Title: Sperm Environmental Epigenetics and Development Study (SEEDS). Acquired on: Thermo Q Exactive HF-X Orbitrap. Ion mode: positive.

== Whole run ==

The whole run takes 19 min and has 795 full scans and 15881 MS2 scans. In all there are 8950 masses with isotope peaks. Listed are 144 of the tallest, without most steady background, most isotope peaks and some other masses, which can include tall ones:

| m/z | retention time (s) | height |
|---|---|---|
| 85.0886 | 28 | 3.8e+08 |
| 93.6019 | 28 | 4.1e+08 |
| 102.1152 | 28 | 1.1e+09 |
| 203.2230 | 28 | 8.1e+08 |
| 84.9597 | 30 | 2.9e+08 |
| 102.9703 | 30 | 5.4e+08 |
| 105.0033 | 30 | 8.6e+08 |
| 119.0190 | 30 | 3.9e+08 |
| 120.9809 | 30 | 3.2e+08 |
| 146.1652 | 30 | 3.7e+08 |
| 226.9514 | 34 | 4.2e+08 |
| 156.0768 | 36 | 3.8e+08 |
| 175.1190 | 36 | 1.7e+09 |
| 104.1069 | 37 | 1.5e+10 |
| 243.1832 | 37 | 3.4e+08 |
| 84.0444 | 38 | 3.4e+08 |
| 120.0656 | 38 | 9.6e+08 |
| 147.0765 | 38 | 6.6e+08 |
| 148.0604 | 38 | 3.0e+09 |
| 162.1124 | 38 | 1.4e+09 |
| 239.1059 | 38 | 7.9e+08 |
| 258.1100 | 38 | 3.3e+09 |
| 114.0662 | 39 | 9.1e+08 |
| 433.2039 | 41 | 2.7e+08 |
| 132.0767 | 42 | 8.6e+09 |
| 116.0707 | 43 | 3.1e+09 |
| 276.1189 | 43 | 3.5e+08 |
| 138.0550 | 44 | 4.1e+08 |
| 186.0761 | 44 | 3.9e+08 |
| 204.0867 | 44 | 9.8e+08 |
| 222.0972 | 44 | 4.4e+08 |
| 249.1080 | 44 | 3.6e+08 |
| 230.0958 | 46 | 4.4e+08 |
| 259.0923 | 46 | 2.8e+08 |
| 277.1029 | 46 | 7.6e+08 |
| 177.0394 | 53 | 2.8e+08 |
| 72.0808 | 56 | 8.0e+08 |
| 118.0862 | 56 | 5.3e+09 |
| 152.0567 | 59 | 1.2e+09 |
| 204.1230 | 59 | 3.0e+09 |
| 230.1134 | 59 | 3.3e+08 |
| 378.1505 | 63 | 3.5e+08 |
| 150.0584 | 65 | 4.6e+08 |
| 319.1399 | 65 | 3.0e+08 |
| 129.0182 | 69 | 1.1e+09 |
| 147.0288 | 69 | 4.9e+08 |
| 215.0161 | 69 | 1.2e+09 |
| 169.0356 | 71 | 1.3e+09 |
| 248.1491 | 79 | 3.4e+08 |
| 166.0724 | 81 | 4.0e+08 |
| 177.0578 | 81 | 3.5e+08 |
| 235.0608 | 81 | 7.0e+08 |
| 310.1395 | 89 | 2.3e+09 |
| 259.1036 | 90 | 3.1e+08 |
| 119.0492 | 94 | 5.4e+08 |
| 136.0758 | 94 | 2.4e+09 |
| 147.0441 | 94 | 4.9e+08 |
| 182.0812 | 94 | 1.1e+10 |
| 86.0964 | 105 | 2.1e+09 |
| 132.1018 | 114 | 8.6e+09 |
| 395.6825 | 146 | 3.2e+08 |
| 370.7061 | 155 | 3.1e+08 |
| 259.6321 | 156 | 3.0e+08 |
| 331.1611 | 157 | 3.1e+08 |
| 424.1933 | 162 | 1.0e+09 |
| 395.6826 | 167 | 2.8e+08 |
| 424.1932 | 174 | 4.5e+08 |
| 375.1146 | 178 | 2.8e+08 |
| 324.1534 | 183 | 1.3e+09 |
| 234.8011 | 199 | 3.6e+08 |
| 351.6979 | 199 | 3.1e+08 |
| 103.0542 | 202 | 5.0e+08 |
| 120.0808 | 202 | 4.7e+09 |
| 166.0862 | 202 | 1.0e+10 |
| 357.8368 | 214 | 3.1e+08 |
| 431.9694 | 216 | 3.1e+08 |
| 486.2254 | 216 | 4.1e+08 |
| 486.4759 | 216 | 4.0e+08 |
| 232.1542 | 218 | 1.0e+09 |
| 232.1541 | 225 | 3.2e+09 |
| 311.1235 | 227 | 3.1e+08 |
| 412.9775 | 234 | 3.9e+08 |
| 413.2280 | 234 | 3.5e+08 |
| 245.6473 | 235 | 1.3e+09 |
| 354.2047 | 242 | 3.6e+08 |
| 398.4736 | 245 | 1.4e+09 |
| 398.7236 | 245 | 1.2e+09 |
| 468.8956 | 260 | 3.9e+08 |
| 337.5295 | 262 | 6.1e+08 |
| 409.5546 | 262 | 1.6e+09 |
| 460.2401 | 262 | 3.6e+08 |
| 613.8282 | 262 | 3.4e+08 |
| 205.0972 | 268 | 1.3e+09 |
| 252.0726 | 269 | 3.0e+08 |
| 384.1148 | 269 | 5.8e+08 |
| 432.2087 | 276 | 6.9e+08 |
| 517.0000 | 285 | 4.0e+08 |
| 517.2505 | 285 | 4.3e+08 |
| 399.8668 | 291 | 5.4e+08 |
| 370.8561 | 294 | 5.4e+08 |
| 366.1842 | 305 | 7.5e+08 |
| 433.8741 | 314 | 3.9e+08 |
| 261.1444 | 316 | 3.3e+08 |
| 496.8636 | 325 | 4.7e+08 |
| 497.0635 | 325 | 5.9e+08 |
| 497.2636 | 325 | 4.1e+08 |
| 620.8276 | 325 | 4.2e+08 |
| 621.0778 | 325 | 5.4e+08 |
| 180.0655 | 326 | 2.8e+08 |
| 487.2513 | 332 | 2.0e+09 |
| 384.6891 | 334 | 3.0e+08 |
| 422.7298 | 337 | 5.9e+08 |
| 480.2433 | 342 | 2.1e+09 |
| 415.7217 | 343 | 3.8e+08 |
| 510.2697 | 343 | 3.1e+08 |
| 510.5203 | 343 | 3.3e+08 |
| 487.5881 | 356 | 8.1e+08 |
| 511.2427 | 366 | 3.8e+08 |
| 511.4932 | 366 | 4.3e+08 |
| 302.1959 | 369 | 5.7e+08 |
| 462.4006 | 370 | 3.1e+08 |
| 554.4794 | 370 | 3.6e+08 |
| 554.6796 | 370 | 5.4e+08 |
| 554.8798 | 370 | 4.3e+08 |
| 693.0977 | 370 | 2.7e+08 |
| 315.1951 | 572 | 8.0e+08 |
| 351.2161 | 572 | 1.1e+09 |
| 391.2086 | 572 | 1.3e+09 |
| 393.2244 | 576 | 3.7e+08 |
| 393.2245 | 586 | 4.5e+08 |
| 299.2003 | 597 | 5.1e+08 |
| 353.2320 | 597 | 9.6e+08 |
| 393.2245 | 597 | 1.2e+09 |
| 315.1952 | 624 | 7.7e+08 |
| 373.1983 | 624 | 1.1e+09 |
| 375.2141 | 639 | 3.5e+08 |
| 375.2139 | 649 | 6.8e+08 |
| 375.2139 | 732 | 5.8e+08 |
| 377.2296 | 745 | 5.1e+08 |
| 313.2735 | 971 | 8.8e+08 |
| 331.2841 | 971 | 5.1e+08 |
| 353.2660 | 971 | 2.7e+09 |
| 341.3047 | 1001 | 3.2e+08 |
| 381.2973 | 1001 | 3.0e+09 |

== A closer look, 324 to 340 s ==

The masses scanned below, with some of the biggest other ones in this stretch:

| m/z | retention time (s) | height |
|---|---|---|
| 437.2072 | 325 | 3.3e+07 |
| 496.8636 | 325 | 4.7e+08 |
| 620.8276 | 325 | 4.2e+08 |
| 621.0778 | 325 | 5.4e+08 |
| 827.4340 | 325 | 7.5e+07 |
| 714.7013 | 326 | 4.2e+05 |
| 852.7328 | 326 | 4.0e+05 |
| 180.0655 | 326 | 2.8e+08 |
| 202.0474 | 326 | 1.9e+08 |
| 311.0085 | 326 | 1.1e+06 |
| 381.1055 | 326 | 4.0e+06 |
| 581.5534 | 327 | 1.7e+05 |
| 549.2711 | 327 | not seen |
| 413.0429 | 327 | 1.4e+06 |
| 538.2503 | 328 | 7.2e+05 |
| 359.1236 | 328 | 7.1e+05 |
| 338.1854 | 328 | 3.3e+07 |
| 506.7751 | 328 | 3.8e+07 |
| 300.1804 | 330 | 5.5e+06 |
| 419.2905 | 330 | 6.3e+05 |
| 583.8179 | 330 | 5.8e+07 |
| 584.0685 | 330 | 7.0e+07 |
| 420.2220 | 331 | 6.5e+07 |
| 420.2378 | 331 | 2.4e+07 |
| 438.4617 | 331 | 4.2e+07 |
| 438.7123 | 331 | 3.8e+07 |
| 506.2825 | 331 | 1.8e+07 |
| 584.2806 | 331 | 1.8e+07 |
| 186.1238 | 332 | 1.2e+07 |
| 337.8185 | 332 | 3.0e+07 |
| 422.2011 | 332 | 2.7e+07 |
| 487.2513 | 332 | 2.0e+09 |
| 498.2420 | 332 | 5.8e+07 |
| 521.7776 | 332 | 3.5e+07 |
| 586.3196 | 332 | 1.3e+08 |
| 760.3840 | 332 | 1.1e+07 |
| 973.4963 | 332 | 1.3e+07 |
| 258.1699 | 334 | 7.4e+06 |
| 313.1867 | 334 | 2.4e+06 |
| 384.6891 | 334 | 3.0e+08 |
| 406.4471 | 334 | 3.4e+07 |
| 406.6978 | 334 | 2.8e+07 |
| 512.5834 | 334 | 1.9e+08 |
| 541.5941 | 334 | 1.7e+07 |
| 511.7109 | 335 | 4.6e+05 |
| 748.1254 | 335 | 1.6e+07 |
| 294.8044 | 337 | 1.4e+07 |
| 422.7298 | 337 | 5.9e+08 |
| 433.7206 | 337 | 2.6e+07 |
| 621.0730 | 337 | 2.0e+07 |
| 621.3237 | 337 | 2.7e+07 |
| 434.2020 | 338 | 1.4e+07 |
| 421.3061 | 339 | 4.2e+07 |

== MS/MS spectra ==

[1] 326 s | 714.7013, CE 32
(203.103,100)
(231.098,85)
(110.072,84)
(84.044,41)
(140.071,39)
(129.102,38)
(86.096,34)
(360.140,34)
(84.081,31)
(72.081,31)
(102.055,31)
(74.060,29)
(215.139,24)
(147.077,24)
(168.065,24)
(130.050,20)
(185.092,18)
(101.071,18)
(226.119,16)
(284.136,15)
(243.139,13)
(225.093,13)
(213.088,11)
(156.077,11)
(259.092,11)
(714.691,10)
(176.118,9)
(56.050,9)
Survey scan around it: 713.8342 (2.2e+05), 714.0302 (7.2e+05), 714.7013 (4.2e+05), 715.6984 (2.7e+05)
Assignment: Fragments with one fitting formula: 168.065 C8H10NO3+, 147.077 C5H11N2O3+, 140.071 C7H10NO2+, 130.050 C5H8NO3+, 129.102 C6H13N2O+, 110.072 C5H8N3+, 102.055 C4H8NO2+, 101.071 C4H9N2O+, 86.096 C5H12N+, 84.081 C5H10N+, 84.044 C4H6NO+, 74.060 C3H8NO+, 72.081 C4H10N+, 56.050 C3H6N+. The spectrum may be mixed.

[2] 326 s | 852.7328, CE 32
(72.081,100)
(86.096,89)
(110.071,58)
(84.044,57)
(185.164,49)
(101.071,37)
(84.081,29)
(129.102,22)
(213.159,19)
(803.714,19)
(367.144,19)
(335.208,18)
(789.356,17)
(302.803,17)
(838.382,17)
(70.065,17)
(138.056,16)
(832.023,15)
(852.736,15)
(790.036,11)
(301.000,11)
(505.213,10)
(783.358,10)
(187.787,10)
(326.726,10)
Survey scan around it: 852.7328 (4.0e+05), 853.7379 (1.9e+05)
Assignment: Fragments with one fitting formula: 129.102 C6H13N2O+, 110.071 C5H8N3+, 101.071 C4H9N2O+, 86.096 C5H12N+, 84.081 C5H10N+, 84.044 C4H6NO+, 72.081 C4H10N+, 70.065 C4H8N+.

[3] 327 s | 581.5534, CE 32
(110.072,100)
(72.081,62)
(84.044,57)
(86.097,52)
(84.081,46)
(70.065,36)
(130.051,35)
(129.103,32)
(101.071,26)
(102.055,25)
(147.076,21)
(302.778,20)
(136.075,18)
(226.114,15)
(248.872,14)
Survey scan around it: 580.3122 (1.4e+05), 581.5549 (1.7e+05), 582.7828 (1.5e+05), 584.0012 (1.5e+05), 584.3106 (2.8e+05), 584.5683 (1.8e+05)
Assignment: Fragments with one fitting formula: 110.072 C5H8N3+, 102.055 C4H8NO2+, 101.071 C4H9N2O+, 86.097 C5H12N+, 84.081 C5H10N+, 84.044 C4H6NO+, 72.081 C4H10N+, 70.065 C4H8N+.

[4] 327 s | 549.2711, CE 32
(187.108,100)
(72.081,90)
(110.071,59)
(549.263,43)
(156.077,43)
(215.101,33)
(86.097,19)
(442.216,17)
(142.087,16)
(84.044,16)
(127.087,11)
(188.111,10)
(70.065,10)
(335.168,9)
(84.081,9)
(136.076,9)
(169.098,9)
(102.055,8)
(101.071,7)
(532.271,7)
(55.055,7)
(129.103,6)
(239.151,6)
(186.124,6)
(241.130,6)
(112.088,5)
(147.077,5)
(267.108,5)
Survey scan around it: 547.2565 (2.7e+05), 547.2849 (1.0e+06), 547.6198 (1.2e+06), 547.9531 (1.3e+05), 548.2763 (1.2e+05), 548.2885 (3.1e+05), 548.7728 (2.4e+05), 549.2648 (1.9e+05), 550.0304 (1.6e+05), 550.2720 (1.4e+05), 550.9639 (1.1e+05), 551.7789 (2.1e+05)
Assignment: Fragments with one fitting formula: 156.077 C6H10N3O2+, 147.077 C5H11N2O3+, 142.087 C7H12NO2+, 136.076 C8H10NO+, 127.087 C6H11N2O+, 110.071 C5H8N3+, 102.055 C4H8NO2+, 101.071 C4H9N2O+, 86.097 C5H12N+, 84.081 C5H10N+, 84.044 C4H6NO+, 72.081 C4H10N+, 70.065 C4H8N+, 55.055 C4H7+.

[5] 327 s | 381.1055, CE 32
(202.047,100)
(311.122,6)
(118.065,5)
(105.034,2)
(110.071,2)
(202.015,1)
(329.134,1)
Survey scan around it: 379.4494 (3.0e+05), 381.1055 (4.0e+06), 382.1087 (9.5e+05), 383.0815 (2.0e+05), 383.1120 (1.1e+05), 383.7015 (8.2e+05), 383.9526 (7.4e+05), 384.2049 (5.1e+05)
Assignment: Tentative composition C18H18N2NaO6+. Confidence 0.87.
Peak formulas, by exact mass: m/z 118.065 C8H8N+ | m/z 202.047 C9H9NNaO3+

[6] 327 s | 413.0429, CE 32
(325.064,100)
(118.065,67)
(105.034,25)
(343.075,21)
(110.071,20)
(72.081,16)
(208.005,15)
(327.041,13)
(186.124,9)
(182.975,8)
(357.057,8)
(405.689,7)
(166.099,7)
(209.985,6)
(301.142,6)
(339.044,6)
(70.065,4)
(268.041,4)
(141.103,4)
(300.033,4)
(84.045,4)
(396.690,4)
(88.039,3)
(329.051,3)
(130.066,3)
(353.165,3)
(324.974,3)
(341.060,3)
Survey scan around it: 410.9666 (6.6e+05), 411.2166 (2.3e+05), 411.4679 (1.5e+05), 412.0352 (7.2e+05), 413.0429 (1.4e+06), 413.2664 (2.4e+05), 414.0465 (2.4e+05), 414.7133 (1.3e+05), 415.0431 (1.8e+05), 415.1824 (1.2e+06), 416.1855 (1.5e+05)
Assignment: Fragments with one fitting formula: 118.065 C8H8N+, 110.071 C5H8N3+, 72.081 C4H10N+.

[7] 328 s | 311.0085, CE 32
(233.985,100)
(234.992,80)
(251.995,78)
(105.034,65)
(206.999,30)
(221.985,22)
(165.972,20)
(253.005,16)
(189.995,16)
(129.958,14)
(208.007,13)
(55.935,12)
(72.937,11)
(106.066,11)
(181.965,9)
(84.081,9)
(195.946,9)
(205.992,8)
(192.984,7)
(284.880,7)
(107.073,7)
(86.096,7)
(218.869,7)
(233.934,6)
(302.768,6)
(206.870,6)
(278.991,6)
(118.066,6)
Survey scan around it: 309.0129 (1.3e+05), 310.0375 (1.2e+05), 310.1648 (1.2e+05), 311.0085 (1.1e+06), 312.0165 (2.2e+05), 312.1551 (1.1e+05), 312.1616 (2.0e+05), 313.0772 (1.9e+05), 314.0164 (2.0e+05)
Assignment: Fragments with one fitting formula: 86.096 C5H12N+, 84.081 C5H10N+. Ranked ion formulas (unconfirmed): C10H7N4O6S+, score 0.15.

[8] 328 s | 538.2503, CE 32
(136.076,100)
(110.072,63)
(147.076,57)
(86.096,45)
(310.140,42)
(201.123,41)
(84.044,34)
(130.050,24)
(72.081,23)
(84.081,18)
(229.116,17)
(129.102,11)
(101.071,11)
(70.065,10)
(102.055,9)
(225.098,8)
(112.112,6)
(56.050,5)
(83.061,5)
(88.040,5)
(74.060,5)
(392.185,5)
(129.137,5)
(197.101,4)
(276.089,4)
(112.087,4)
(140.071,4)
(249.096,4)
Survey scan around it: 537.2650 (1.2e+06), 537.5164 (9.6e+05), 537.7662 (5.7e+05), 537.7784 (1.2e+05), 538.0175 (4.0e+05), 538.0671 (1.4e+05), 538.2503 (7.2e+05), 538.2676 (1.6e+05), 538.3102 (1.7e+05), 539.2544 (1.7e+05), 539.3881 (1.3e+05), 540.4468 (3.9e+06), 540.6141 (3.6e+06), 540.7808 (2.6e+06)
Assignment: Ion C24H36N5O9+, likely [M+H]+ of C24H35N5O9; structure open. Confidence 1.00. Class: Polypeptides.
Peak formulas, by exact mass: m/z 56.050 C3H6N+ | m/z 70.065 C4H8N+ | m/z 72.081 C4H10N+ | m/z 74.060 C3H8NO+ | m/z 83.061 C4H7N2+ | m/z 84.044 C4H6NO+ | m/z 84.081 C5H10N+ | m/z 86.096 C5H12N+ | m/z 88.040 C3H6NO2+ | m/z 101.071 C4H9N2O+ | m/z 102.055 C4H8NO2+ | m/z 110.072 C5H8N3+ | m/z 112.087 C5H10N3+ | m/z 112.112 C7H14N+ | m/z 129.102 C6H13N2O+ | m/z 130.050 C5H8NO3+ | m/z 136.076 C8H10NO+ | m/z 140.071 C7H10NO2+ | m/z 147.076 C5H11N2O3+ | m/z 197.101 C7H17O6+ | m/z 201.123 C9H17N2O3+ | m/z 225.098 C9H13N4O3+ | m/z 229.116 C8H15N5O3+• | m/z 276.089 C15H10N5O+ | m/z 310.140 C14H20N3O5+

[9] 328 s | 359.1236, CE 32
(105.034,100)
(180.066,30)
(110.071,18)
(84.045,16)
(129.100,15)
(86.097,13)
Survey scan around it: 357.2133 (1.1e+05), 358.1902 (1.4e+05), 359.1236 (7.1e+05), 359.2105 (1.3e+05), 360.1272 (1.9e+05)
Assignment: The ion is C18H19N2O6+. Confidence 1.00. Class: Benzene and substituted derivatives.
Peak formulas, by exact mass: m/z 84.045 C4H6NO+ | m/z 86.097 C5H12N+ | m/z 105.034 C7H5O+ | m/z 180.066 C9H10NO3+

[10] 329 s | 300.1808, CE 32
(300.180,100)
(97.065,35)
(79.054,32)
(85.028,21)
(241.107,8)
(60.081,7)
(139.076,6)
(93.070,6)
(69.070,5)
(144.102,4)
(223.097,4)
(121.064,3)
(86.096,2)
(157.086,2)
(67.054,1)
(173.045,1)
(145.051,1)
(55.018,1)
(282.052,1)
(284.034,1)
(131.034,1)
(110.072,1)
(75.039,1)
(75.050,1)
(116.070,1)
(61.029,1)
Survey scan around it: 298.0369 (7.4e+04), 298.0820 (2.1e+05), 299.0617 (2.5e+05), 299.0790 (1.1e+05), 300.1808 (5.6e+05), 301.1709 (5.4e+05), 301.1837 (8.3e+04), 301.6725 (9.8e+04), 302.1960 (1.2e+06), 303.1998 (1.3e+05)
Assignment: acylcarnitine; CAR 8:2;O; C15H25NO5; [M+H]+.
Peak formulas, by exact mass: m/z 60.081 C3H10N+ | m/z 67.054 C5H7+ | m/z 69.070 C5H9+ | m/z 79.054 C6H7+ | m/z 85.028 C4H5O2+ | m/z 86.096 C5H12N+ | m/z 93.070 C7H9+ | m/z 97.065 C6H9O+ | m/z 121.064 C8H9O+ | m/z 139.076 C8H11O2+ | m/z 144.102 C7H14NO2+ | m/z 157.086 C8H13O3+ | m/z 223.097 C12H15O4+ | m/z 241.107 C12H17O5+ (C3H9N lost) | m/z 300.180 C15H26NO5+ precursor

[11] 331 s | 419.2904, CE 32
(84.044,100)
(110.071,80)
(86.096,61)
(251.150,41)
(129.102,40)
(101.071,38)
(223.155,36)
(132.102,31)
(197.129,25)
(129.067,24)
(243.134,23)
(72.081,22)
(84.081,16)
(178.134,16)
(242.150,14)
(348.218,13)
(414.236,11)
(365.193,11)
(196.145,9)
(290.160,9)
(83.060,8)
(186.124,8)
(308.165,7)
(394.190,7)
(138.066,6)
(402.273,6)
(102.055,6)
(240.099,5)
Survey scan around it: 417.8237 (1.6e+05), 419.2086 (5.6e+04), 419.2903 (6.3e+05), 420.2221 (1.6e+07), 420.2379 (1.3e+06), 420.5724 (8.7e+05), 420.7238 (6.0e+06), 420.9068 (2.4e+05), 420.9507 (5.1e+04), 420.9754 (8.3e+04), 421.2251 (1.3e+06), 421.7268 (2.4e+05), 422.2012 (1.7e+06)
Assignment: Tentative composition C24H39N2O4+. Confidence 0.65.
Peak formulas, by exact mass: m/z 72.081 C4H10N+ | m/z 83.060 C4H7N2+ | m/z 84.044 C4H6NO+ | m/z 84.081 C5H10N+ | m/z 86.096 C5H12N+ | m/z 101.071 C4H9N2O+ | m/z 102.055 C4H8NO2+ | m/z 129.067 C5H9N2O2+ | m/z 129.102 C6H13N2O+ | m/z 132.102 C6H14NO2+ | m/z 197.129 C10H17N2O2+ | m/z 243.134 C11H19N2O4+

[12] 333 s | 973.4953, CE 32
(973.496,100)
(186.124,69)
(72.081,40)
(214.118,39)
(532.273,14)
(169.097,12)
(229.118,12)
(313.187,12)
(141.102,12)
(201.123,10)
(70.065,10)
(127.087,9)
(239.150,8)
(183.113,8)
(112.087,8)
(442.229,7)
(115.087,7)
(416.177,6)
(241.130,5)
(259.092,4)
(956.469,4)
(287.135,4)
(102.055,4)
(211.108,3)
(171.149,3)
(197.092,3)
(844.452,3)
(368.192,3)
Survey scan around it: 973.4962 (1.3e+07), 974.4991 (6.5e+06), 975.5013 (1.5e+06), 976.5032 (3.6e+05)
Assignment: Ion C40H69N12O16+, likely [M+H]+ of C40H68N12O16; structure open. Confidence 0.93.
Peak formulas, by exact mass: m/z 70.065 C4H8N+ | m/z 72.081 C4H10N+ | m/z 102.055 C4H8NO2+ | m/z 112.087 C5H10N3+ | m/z 115.087 C5H11N2O+ | m/z 127.087 C6H11N2O+ | m/z 141.102 C7H13N2O+ | m/z 169.097 C8H13N2O2+ | m/z 171.149 C9H19N2O+ | m/z 183.113 C9H15N2O2+ | m/z 186.124 C8H16N3O2+ | m/z 197.092 C9H13N2O3+ | m/z 201.123 C9H17N2O3+ | m/z 211.108 C10H15N2O3+ | m/z 214.118 C9H16N3O3+ | m/z 229.118 C10H17N2O4+ | m/z 239.150 C11H19N4O2+ | m/z 241.130 C10H17N4O3+ | m/z 259.092 C10H15N2O6+ | m/z 313.187 C14H25N4O4+ | m/z 844.452 C35H62N11O13+ | m/z 956.469 C40H66N11O16+ (NH3 lost) | m/z 973.496 C40H69N12O16+ precursor

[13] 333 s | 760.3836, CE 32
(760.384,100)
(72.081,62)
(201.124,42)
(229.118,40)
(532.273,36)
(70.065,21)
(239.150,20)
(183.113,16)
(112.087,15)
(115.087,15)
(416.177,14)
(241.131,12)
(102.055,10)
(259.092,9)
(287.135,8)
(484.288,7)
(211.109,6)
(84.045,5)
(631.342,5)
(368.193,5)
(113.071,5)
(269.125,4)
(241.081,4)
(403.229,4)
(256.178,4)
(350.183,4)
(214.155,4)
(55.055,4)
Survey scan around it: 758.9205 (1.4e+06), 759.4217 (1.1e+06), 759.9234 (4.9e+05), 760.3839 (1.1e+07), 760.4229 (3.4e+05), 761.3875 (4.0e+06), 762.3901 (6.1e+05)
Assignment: Ion C31H54N9O13+, likely [M+H]+ of C31H53N9O13; structure open. Confidence 0.99.
Peak formulas, by exact mass: m/z 55.055 C4H7+ | m/z 70.065 C4H8N+ | m/z 72.081 C4H10N+ | m/z 84.045 C4H6NO+ | m/z 102.055 C4H8NO2+ | m/z 112.087 C5H10N3+ | m/z 113.071 C5H9N2O+ | m/z 115.087 C5H11N2O+ | m/z 183.113 C9H15N2O2+ | m/z 201.124 C9H17N2O3+ | m/z 214.155 C10H20N3O2+ | m/z 229.118 C10H17N2O4+ | m/z 239.150 C11H19N4O2+ | m/z 256.178 C11H22N5O2+ | m/z 259.092 C10H15N2O6+ | m/z 269.125 C11H17N4O4+ | m/z 287.135 C11H19N4O5+ | m/z 403.229 C15H35N2O10+ | m/z 631.342 C26H47N8O10+ | m/z 760.384 C31H54N9O13+ precursor

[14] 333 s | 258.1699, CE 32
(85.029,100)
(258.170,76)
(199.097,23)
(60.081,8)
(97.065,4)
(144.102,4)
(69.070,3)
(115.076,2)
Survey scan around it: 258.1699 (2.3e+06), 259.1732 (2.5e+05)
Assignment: [M+H]+ of CAR 6:1, C13H23NO4 (rule-based lipid annotation). Double-bond position and branching are not determined.
Peak formulas, by exact mass: m/z 60.081 C3H10N+ | m/z 85.029 C4H5O2+ | m/z 199.097 C10H15O4+ (C3H9N lost) | m/z 258.170 C13H24NO4+ precursor

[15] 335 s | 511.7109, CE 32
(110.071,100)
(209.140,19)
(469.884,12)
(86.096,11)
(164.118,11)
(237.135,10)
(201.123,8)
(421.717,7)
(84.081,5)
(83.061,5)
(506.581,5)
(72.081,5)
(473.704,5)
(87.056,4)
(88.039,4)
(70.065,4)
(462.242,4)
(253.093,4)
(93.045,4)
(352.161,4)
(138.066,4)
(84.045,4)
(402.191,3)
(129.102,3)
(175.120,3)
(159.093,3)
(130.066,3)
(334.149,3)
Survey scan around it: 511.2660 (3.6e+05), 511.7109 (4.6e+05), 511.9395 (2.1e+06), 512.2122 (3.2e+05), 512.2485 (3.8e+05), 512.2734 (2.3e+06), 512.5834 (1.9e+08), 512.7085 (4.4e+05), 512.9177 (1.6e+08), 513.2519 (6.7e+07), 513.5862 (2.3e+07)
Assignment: Fragments with one fitting formula: 164.118 C9H14N3+, 110.071 C5H8N3+, 86.096 C5H12N+, 84.081 C5H10N+, 83.061 C4H7N2+. The spectrum may be mixed.

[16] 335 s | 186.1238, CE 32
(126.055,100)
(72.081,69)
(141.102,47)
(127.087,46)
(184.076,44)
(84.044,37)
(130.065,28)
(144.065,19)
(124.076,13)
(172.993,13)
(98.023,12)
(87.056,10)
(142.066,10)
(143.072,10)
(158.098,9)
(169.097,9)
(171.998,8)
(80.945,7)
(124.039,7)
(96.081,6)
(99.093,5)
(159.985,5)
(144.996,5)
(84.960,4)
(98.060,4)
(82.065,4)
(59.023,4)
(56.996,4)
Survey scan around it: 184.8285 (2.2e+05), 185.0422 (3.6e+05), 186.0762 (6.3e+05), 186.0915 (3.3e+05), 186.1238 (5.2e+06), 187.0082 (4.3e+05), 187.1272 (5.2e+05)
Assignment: Appears at about the same time as scan 12, which has this ion among its fragments, so it may be a piece formed before the scan. Going by this scan only: Neutral losses: CH3NO to 141.102. Ranked ion formulas (unconfirmed): C8H16N3O2+, score 0.78. The first would be C8H15N3O2 as [M+H]+. Under C8H16N3O2+: assigned product ions: 169.097 C8H13N2O2+, 141.102 C7H13N2O+, 127.087 C6H11N2O+, 126.055 C6H8NO2+, 124.076 C7H10NO+, 99.093 C5H11N2+, 98.060 C5H8NO+, 98.023 C4H4NO2+, 96.081 C6H10N+, 87.056 C3H7N2O+, 84.044 C4H6NO+, 72.081 C4H10N+.

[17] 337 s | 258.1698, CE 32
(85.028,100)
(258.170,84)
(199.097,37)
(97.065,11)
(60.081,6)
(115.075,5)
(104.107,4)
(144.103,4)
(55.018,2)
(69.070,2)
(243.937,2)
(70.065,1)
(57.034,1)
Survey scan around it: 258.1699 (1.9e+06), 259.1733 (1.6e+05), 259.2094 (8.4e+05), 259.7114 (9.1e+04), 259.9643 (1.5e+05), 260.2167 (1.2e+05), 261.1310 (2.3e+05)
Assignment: Lipid: CAR 6:1 (C13H23NO4, [M+H]+).
Peak formulas, by exact mass: m/z 60.081 C3H10N+ | m/z 85.028 C4H5O2+ | m/z 97.065 C6H9O+ | m/z 115.075 C6H11O2+ | m/z 199.097 C10H15O4+ (C3H9N lost) | m/z 258.170 C13H24NO4+ precursor

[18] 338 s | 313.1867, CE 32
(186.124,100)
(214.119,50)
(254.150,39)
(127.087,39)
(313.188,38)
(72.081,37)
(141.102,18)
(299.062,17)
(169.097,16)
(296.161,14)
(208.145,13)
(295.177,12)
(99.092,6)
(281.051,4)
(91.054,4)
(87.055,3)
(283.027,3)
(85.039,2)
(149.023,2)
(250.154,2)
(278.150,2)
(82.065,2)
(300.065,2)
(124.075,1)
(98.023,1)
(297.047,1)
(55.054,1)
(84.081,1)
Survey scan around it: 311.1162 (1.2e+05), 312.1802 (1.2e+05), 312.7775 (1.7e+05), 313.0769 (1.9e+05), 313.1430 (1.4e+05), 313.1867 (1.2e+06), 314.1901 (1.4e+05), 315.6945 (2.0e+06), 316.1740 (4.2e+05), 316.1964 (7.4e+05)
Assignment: Elutes with scan 12, whose fragments include this mass, so it may be a piece broken off in the ion source. Without that clue: The ion is C14H25N4O4+. Confidence 0.99.
Peak formulas, by exact mass: m/z 72.081 C4H10N+ | m/z 99.092 C5H11N2+ | m/z 127.087 C6H11N2O+ | m/z 141.102 C7H13N2O+ | m/z 169.097 C8H13N2O2+ | m/z 186.124 C8H16N3O2+ | m/z 208.145 C11H18N3O+ | m/z 214.119 C9H16N3O3+ (C5H9NO lost) | m/z 254.150 C12H20N3O3+ (C2H5NO lost) | m/z 295.177 C14H23N4O3+ (H2O lost) | m/z 296.161 C14H22N3O4+ (NH3 lost) | m/z 313.188 C14H25N4O4+ precursor

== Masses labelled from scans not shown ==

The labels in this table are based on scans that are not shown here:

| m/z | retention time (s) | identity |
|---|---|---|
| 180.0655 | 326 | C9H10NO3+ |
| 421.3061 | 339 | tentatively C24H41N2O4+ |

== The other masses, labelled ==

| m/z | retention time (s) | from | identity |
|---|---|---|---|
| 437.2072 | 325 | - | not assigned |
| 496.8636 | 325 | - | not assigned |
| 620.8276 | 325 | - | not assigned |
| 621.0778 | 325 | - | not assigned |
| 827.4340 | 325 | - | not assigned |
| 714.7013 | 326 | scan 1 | not assigned |
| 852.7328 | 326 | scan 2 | not assigned |
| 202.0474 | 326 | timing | probably [M+Na]+ of the molecule that gives 180.0655 (C9H9NO3) |
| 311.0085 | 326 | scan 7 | not assigned |
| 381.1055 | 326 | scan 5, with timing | probably [2M+Na]+ of the molecule that gives 180.0655 (C9H9NO3) |
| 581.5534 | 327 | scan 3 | not assigned |
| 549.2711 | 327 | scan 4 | not assigned |
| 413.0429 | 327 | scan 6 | not assigned |
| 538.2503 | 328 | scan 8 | probably C24H35N5O9 [M+H]+ |
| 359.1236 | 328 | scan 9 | C18H19N2O6+ |
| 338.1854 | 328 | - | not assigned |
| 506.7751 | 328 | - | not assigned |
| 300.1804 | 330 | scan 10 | CAR 8:2;O, C15H25NO5 [M+H]+ |
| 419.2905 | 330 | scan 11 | tentatively C24H39N2O4+ |
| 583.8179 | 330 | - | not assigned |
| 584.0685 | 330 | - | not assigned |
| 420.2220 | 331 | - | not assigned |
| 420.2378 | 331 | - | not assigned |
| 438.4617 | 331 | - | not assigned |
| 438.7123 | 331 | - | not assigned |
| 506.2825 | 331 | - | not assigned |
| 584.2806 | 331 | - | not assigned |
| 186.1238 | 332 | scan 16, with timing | probably an in-source fragment of the molecule that gives 973.4963 (C40H68N12O16) |
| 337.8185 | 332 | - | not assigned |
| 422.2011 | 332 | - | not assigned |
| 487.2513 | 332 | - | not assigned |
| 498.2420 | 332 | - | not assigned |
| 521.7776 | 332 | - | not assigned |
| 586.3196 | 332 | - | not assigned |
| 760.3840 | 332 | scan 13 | probably C31H53N9O13 [M+H]+ |
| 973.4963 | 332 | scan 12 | probably C40H68N12O16 [M+H]+ |
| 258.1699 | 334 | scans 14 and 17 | CAR 6:1, C13H23NO4 [M+H]+ |
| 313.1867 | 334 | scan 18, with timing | C14H25N4O4+, probably an in-source fragment of the molecule that gives 973.4963 (C40H68N12O16) |
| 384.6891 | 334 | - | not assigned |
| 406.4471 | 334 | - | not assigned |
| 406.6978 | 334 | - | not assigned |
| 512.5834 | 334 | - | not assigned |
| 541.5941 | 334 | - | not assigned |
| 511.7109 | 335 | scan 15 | not assigned |
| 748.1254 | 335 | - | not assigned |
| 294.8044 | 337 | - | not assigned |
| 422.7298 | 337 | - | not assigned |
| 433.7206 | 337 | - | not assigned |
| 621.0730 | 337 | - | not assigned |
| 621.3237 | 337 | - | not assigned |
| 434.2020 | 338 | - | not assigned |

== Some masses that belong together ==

- At 326 s, 3 masses probably come from one molecule, C9H9NO3: 180.0655 [M+H]+, 202.0474 [M+Na]+ and 381.1055 [2M+Na]+.
- At 332 s, 3 masses probably come from one molecule, C40H68N12O16: 973.4963 [M+H]+, 186.1238 fragment and 313.1867 fragment.